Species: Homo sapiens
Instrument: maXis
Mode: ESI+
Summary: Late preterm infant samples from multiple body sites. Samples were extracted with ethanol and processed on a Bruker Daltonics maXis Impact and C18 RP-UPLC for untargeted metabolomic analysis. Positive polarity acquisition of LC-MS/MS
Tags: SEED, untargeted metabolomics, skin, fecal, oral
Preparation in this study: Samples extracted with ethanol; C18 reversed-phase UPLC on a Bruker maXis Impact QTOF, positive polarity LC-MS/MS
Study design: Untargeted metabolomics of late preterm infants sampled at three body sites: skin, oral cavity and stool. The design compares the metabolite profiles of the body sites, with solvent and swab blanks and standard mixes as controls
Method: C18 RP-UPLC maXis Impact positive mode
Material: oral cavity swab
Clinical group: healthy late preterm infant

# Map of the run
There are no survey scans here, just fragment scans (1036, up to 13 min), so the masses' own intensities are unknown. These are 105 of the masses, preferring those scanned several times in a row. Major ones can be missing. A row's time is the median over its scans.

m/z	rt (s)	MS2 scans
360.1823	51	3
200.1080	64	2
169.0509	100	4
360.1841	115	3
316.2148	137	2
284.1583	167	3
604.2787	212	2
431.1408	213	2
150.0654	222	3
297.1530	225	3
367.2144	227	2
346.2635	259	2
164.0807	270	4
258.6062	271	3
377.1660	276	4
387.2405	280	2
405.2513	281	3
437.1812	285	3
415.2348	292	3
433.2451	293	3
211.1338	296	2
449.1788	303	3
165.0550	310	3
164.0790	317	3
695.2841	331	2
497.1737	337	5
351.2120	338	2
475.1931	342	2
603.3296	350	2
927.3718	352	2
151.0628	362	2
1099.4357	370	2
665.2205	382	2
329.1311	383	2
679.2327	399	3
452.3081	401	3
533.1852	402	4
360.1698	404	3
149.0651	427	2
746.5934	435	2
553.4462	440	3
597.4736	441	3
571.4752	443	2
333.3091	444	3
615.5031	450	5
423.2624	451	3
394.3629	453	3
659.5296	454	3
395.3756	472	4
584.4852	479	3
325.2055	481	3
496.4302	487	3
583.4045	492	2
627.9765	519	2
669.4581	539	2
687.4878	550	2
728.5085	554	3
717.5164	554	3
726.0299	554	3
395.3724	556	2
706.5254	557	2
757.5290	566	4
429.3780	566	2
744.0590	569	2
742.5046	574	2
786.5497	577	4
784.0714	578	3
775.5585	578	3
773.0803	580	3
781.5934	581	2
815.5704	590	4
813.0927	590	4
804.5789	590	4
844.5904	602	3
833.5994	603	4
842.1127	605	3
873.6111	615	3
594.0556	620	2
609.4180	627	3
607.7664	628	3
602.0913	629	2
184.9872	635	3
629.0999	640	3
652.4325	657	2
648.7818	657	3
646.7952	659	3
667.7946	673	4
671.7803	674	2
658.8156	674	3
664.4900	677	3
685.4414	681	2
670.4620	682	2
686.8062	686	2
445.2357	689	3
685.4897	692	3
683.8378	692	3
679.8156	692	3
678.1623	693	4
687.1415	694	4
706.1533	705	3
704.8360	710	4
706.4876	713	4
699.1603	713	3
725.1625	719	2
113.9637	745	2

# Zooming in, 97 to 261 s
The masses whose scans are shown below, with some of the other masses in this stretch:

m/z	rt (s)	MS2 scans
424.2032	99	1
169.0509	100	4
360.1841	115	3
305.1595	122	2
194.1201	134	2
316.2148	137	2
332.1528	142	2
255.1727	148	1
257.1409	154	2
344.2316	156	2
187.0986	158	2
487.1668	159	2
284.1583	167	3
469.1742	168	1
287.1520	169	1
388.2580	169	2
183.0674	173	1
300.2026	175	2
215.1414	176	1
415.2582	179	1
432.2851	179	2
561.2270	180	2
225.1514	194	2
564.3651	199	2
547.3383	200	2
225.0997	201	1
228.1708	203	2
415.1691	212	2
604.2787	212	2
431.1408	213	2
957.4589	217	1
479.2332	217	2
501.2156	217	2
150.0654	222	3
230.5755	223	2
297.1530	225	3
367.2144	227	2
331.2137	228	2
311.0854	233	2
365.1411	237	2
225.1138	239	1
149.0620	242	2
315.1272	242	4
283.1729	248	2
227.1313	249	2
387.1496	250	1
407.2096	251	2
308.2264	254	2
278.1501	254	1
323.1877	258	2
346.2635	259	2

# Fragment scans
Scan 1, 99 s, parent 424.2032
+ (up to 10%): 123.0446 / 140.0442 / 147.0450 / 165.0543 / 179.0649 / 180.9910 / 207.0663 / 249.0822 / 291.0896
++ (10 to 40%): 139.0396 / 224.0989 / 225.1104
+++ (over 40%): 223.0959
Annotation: C20H32NaO8+; most likely C20H32O8 as [M+Na]+. No structure assigned. What was isolated is the M+1 isotope of that ion. Confidence 0.72.

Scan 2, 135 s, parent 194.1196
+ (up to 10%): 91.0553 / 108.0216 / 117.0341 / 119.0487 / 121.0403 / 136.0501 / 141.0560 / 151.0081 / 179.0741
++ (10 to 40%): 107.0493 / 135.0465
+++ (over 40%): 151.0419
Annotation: Ion formula C11H16NO2+; adduct and structure open. Some main peaks are unassigned, so the spectrum may be mixed.

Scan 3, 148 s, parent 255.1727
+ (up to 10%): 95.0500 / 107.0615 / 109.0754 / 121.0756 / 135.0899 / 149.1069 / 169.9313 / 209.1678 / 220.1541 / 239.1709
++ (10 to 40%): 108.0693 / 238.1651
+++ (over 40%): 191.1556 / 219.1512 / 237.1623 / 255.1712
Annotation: C13H23N2O3+; most likely C13H22N2O3 as [M+H]+. No structure assigned. Confidence 0.71.
Candidates for C13H22N2O3 [M+H]+, with the chance of each:
- O=C(O)CCCCCCCCC(O)c1cnc[nH]1 (in silico) 11%
- not listed 89%
Fragment ions:
- 255.1712 C13H23N2O3+ (precursor)
- 237.1623 C13H21N2O2+ (loss of H2O)
- 219.1512 C13H19N2O+ (loss of 2 H2O)
- 191.1556 C12H19N2+ (loss of CH2O2 + H2O)
- 149.1069 C9H13N2+
- 121.0756 C7H9N2+
- 107.0615 C6H7N2+

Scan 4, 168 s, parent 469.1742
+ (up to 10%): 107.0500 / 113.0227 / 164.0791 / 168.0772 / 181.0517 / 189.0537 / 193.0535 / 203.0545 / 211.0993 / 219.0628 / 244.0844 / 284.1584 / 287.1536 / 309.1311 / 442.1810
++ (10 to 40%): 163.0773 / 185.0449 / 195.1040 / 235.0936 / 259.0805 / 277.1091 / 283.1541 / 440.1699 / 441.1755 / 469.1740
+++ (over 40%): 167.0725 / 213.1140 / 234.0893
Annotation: C20H30NaO11+; most likely C20H30O11 as [M+Na]+. No structure assigned. This scan alone may not settle the call. Confidence 0.77.
Candidates for C20H30O11 [M+Na]+, with the chance of each:
- COc1cc(C=CCO)cc(OC)c1OC(CO)COC1OC(CO)C(O)C(O)C1O 29%
- not listed 71%
Fragment ions:
- 469.1740 C20H30NaO11+ (precursor)
- 441.1755 C19H30NaO10+ (loss of CO)
- 277.1091 C15H17O5+
- 219.0628 C10H12NaO4+
- 213.1140 C11H17O4+
- 211.0993 C11H15O4+
- 195.1040 C11H15O3+
- 185.0449 C8H9O5+
- 181.0517 C9H9O4+
- 167.0725 C9H11O3+
- 163.0773 C10H11O2+
- 107.0500 C7H7O+

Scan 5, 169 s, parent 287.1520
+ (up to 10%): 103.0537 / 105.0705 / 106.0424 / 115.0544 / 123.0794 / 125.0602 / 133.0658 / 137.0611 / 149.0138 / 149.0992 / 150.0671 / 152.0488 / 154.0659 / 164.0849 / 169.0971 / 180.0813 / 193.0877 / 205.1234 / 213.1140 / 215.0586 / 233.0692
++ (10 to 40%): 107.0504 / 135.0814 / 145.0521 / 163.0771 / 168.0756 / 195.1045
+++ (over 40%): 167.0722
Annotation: Tentatively COc1cc(CCCO)cc(OC)c1OC(CO)CO (C14H22O6, [M+H]+). Confidence 0.63.
Candidates for C14H22O6 [M+H]+, with the chance of each:
- COc1cc(CCCO)cc(OC)c1OC(CO)CO 63%
- not listed 37%
Fragment ions:
- 205.1234 C13H17O2+
- 193.0877 C11H13O3+
- 167.0722 C9H11O3+
- 137.0611 C8H9O2+
- 135.0814 C9H11O+
- 133.0658 C9H9O+
- 115.0544 C9H7+
- 107.0504 C7H7O+
- 105.0705 C8H9+

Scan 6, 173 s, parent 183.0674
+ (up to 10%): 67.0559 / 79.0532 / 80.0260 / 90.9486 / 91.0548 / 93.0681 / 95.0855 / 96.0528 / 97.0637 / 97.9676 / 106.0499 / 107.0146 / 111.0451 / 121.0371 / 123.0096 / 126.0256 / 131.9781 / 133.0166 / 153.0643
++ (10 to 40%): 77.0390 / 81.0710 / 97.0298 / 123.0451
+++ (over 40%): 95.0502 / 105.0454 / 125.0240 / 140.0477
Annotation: [M+H]+ of C9H10O4; a weak lead is Syringaldehyde, COc1cc(C=O)cc(OC)c1O or something close to it. Confidence 0.61. Likely class: Phenols.
Candidates for C9H10O4 [M+H]+, with the chance of each:
- Syringaldehyde, COc1cc(C=O)cc(OC)c1O 37%
- not listed 63%
Fragment ions:
- 125.0240 C6H5O3+ (loss of C3H6O)
- 123.0451 C7H7O2+ (loss of C2H4O2)
- 111.0451 C6H7O2+ (loss of C3H4O2)
- 97.0637 C6H9O+ (loss of C3H2O3)
- 97.0298 C5H5O2+ (loss of C4H6O2)
- 95.0855 C7H11+ (loss of C2O4)
- 95.0502 C6H7O+ (loss of C3H4O3)
- 91.0548 C7H7+ (loss of C2H4O4)
- 81.0710 C6H9+
- 79.0532 C6H7+
- 77.0390 C6H5+
- 67.0559 C5H7+

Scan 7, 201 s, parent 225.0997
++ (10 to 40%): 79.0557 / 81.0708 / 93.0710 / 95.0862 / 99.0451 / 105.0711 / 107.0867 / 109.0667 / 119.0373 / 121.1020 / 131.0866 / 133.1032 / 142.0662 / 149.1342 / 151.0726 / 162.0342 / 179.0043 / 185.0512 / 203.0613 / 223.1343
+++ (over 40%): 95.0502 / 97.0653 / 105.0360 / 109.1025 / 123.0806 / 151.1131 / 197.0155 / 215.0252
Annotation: Fragments with one fitting formula: 121.1020 C9H13+, 109.1025 C8H13+, 109.0667 C7H9O+, 107.0867 C8H11+, 95.0862 C7H11+, 93.0710 C7H9+, 81.0708 C6H9+, 79.0557 C6H7+.

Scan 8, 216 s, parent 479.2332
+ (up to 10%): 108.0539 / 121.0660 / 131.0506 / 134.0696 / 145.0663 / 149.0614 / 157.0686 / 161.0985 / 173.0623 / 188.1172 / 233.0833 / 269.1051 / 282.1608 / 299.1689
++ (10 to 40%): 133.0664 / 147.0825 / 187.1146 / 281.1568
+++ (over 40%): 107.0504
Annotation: [M+H]+ of C25H34O9; a weak lead is OCC1OC(OC(CCc2ccc(O)cc2)CC(O)CCc2ccc(O)cc2)C(O)C(O)C1O or something close to it. Confidence 0.60.
Fragment ions:
- 149.0614 C9H9O2+
- 147.0825 C10H11O+
- 145.0663 C10H9O+
- 133.0664 C9H9O+
- 107.0504 C7H7O+

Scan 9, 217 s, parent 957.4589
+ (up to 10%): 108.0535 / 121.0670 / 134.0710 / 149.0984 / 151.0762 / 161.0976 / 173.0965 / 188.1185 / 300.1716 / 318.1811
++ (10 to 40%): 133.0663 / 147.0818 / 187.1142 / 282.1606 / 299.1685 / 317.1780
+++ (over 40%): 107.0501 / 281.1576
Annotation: Elutes with scan 8, and together they fit one molecule, C25H34O9, as [M+H]+ there and [2M+H]+ here. That would make the ion C50H69O18+.
Fragment ions:
- 317.1780 C19H25O4+
- 299.1685 C12H27O8+
- 281.1576 C12H25O7+
- 187.1142 C13H15O+
- 161.0976 C11H13O+
- 147.0818 C10H11O+
- 133.0663 C9H9O+
- 107.0501 C7H7O+

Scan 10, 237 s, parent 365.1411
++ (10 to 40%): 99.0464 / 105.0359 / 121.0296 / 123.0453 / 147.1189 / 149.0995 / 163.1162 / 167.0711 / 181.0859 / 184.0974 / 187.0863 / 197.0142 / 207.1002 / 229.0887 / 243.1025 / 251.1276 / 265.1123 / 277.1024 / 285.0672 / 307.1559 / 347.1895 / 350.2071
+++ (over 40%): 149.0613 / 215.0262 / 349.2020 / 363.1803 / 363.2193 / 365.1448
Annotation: Ion formula probably C20H22NaO5+. This scan alone may not settle the call.

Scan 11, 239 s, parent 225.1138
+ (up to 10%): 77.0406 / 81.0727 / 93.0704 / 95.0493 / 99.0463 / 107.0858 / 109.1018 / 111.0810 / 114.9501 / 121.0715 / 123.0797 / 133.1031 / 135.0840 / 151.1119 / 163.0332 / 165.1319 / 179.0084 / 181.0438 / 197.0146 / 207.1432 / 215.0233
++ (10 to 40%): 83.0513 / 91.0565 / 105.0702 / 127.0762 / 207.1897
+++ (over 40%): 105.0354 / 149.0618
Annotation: C12H17O4+; most likely C12H16O4 as [M+H]+. No structure assigned. Confidence 0.75.
Candidates for C12H16O4 [M+H]+, with the chance of each:
- 2-(2-methoxyethoxy)ethyl benzoate, COCCOCCOC(=O)c1ccccc1 38%
- 2-(ethoxymethoxy)ethyl benzoate, CCOCOCCOC(=O)c1ccccc1 11%
- not listed 51%
Fragment ions:
- 151.1119 C10H15O+ (loss of C2H2O3)
- 149.0618 C9H9O2+ (loss of C3H8O2)
- 133.1031 C10H13+ (loss of C2H4O4)
- 127.0762 C7H11O2+ (loss of C5H6O2)
- 123.0797 C8H11O+
- 111.0810 C7H11O+
- 109.1018 C8H13+
- 107.0858 C8H11+
- 105.0702 C8H9+
- 105.0354 C7H5O+
- 95.0493 C6H7O+
- 93.0704 C7H9+
- 77.0406 C6H5+

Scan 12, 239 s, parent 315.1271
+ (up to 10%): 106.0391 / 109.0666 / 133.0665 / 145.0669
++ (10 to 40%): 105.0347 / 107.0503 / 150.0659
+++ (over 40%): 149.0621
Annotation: Ion formula probably C18H19O5+. This scan alone may not settle the call. Some main peaks are unassigned, so the spectrum may be mixed.

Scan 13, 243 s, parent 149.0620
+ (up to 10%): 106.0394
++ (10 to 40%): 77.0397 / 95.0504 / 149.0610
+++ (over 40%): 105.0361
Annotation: Candidate ion formulas, none certain: C6H13O2S+ 0.23.

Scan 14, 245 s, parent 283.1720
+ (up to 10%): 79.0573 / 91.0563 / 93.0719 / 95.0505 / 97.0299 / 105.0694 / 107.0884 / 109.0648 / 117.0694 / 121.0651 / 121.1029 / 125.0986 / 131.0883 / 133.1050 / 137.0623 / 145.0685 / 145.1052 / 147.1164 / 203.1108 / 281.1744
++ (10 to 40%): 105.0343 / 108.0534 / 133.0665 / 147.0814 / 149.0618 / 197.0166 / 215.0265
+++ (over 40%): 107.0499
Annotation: Ion formula probably C19H23O2+. This scan alone may not settle the call. Confidence 0.71.
Fragment ions:
- 149.0618 C9H9O2+
- 147.1164 C11H15+
- 147.0814 C10H11O+
- 133.0665 C9H9O+
- 121.1029 C9H13+
- 121.0651 C8H9O+
- 117.0694 C9H9+
- 109.0648 C7H9O+
- 107.0499 C7H7O+
- 105.0694 C8H9+
- 105.0343 C7H5O+
- 97.0299 C5H5O2+
- 95.0505 C6H7O+
- 93.0719 C7H9+

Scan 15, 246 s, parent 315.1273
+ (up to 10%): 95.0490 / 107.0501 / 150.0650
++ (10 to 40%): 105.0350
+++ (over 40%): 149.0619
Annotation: Ion formula probably C18H19O5+. Some main peaks are unassigned, so the spectrum may be mixed.

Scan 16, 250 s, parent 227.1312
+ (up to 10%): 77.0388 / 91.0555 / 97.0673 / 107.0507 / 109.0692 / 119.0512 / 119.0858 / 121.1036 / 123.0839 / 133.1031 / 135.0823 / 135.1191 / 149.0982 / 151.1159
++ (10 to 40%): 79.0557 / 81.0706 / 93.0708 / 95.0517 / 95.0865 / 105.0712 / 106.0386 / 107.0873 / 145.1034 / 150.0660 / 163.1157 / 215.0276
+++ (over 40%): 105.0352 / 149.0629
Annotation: Precursor loses CH2O2 + H2O to 163.1157. Fragments with one fitting formula: 107.0873 C8H11+, 95.0865 C7H11+, 93.0708 C7H9+, 81.0706 C6H9+, 79.0557 C6H7+.

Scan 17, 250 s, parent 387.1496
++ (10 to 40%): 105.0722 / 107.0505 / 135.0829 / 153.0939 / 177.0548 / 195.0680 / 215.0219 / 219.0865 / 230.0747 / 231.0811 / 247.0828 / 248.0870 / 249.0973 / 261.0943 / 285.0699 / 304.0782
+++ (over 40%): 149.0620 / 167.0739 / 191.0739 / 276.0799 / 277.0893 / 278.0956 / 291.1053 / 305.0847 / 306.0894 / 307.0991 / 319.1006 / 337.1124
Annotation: Candidate ion formulas, none certain: C19H23N4O3S+ 0.20.

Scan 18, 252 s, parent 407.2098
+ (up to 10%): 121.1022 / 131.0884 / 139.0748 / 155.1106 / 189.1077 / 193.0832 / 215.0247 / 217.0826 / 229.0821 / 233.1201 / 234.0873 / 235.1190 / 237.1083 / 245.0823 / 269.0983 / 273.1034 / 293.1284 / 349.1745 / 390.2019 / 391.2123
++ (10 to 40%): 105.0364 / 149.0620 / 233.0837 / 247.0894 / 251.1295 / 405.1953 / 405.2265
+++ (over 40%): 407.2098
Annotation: Ion formula probably C22H31O7+. This scan alone may not settle the call.

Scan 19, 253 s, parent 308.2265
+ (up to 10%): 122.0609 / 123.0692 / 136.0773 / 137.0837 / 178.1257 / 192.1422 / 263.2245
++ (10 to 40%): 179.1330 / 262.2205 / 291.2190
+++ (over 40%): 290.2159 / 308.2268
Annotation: Precursor loses H2O to 290.2159, CH2O2 to 262.2205.

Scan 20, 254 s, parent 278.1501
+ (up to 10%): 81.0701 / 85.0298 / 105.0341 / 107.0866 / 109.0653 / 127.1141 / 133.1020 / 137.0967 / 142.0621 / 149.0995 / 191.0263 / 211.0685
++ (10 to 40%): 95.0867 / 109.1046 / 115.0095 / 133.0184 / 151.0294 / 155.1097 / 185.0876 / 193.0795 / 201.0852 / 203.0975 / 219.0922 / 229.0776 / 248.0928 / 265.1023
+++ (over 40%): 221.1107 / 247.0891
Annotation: Fragments with one fitting formula: 107.0866 C8H11+, 95.0867 C7H11+, 85.0298 C4H5O2+.

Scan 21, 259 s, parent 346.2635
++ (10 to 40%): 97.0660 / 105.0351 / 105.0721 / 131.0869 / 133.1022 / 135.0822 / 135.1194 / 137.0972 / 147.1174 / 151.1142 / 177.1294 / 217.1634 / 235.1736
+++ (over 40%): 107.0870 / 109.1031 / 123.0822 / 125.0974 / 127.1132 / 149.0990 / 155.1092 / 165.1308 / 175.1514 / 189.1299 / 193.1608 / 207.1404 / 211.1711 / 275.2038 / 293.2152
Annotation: C18H36NO5+; most likely C18H32O5 as [M+NH4]+. No structure assigned. Confidence 0.87.
Fragment ions:
- 275.2038 C18H27O2+
- 211.1711 C13H23O2+
- 189.1299 C13H17O+
- 177.1294 C12H17O+
- 147.1174 C11H15+
- 137.0972 C9H13O+
- 135.0822 C9H11O+
- 133.1022 C10H13+
- 131.0869 C10H11+
- 127.1132 C8H15O+
- 125.0974 C8H13O+
- 123.0822 C8H11O+
- 109.1031 C8H13+
- 107.0870 C8H11+
- 105.0351 C7H5O+
- 97.0660 C6H9O+

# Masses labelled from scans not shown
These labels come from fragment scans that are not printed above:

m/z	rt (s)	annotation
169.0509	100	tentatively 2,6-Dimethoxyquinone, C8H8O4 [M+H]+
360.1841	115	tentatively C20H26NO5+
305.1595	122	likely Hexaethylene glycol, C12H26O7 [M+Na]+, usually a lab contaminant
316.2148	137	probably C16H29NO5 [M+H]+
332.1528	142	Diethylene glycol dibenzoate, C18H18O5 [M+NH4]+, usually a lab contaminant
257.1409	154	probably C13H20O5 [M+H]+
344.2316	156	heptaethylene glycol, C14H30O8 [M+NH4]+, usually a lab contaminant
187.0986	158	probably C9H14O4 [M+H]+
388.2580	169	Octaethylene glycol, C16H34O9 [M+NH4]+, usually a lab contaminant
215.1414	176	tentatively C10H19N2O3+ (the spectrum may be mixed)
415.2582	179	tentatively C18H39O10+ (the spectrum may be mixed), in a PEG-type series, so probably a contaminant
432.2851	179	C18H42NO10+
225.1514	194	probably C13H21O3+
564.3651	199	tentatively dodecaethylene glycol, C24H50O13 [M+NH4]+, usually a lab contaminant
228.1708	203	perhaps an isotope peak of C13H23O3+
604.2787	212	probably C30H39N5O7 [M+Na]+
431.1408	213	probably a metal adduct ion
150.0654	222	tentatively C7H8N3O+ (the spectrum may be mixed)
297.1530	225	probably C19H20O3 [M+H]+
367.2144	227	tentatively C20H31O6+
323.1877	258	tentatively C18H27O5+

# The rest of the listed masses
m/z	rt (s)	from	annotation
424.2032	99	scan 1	perhaps an isotope peak of C20H32NaO8+
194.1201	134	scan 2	probably C11H16NO2+ (the spectrum may be mixed)
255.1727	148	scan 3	probably C13H22N2O3 [M+H]+
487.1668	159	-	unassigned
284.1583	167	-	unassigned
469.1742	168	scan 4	probably C20H30O11 [M+Na]+
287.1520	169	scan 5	tentatively COc1cc(CCCO)cc(OC)c1OC(CO)CO, C14H22O6 [M+H]+
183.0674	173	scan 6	tentatively Syringaldehyde or an isomer, C9H10O4 [M+H]+
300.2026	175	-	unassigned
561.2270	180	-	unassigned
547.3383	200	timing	probably [M+H]+ of the molecule that gives 564.3651 (tentatively dodecaethylene glycol), usually a lab contaminant
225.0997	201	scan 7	unassigned
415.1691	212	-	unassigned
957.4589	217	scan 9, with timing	probably [2M+H]+ of the molecule that gives 479.2332 (C25H34O9)
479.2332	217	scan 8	tentatively OCC1OC(OC(CCc2ccc(O)cc2)CC(O)CCc2ccc(O)cc2)C(O)C(O)C1O or an isomer, C25H34O9 [M+H]+
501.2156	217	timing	probably [M+Na]+ of the molecule that gives 479.2332 (C25H34O9)
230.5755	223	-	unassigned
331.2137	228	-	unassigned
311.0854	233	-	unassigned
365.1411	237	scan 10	tentatively C20H22NaO5+
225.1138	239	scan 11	probably C12H16O4 [M+H]+
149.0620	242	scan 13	unassigned
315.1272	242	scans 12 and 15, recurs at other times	tentatively C18H19O5+ (the spectrum may be mixed) (perhaps background, or a peak's tail)
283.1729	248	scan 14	tentatively C19H23O2+
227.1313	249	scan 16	unassigned
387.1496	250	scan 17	unassigned
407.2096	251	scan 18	tentatively C22H31O7+
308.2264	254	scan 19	unassigned
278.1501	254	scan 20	unassigned
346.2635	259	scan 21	probably C18H32O5 [M+NH4]+

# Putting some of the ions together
- At 199 s, 2 masses probably come from one molecule, tentatively dodecaethylene glycol (C24H50O13), usually a lab contaminant: 564.3651 [M+NH4]+ and 547.3383 [M+H]+.
- At 217 s, 3 masses probably come from one molecule, tentatively OCC1OC(OC(CCc2ccc(O)cc2)CC(O)CCc2ccc(O)cc2)C(O)C(O)C1O or an isomer (C25H34O9): 479.2332 [M+H]+, 501.2156 [M+Na]+ and 957.4589 [2M+H]+.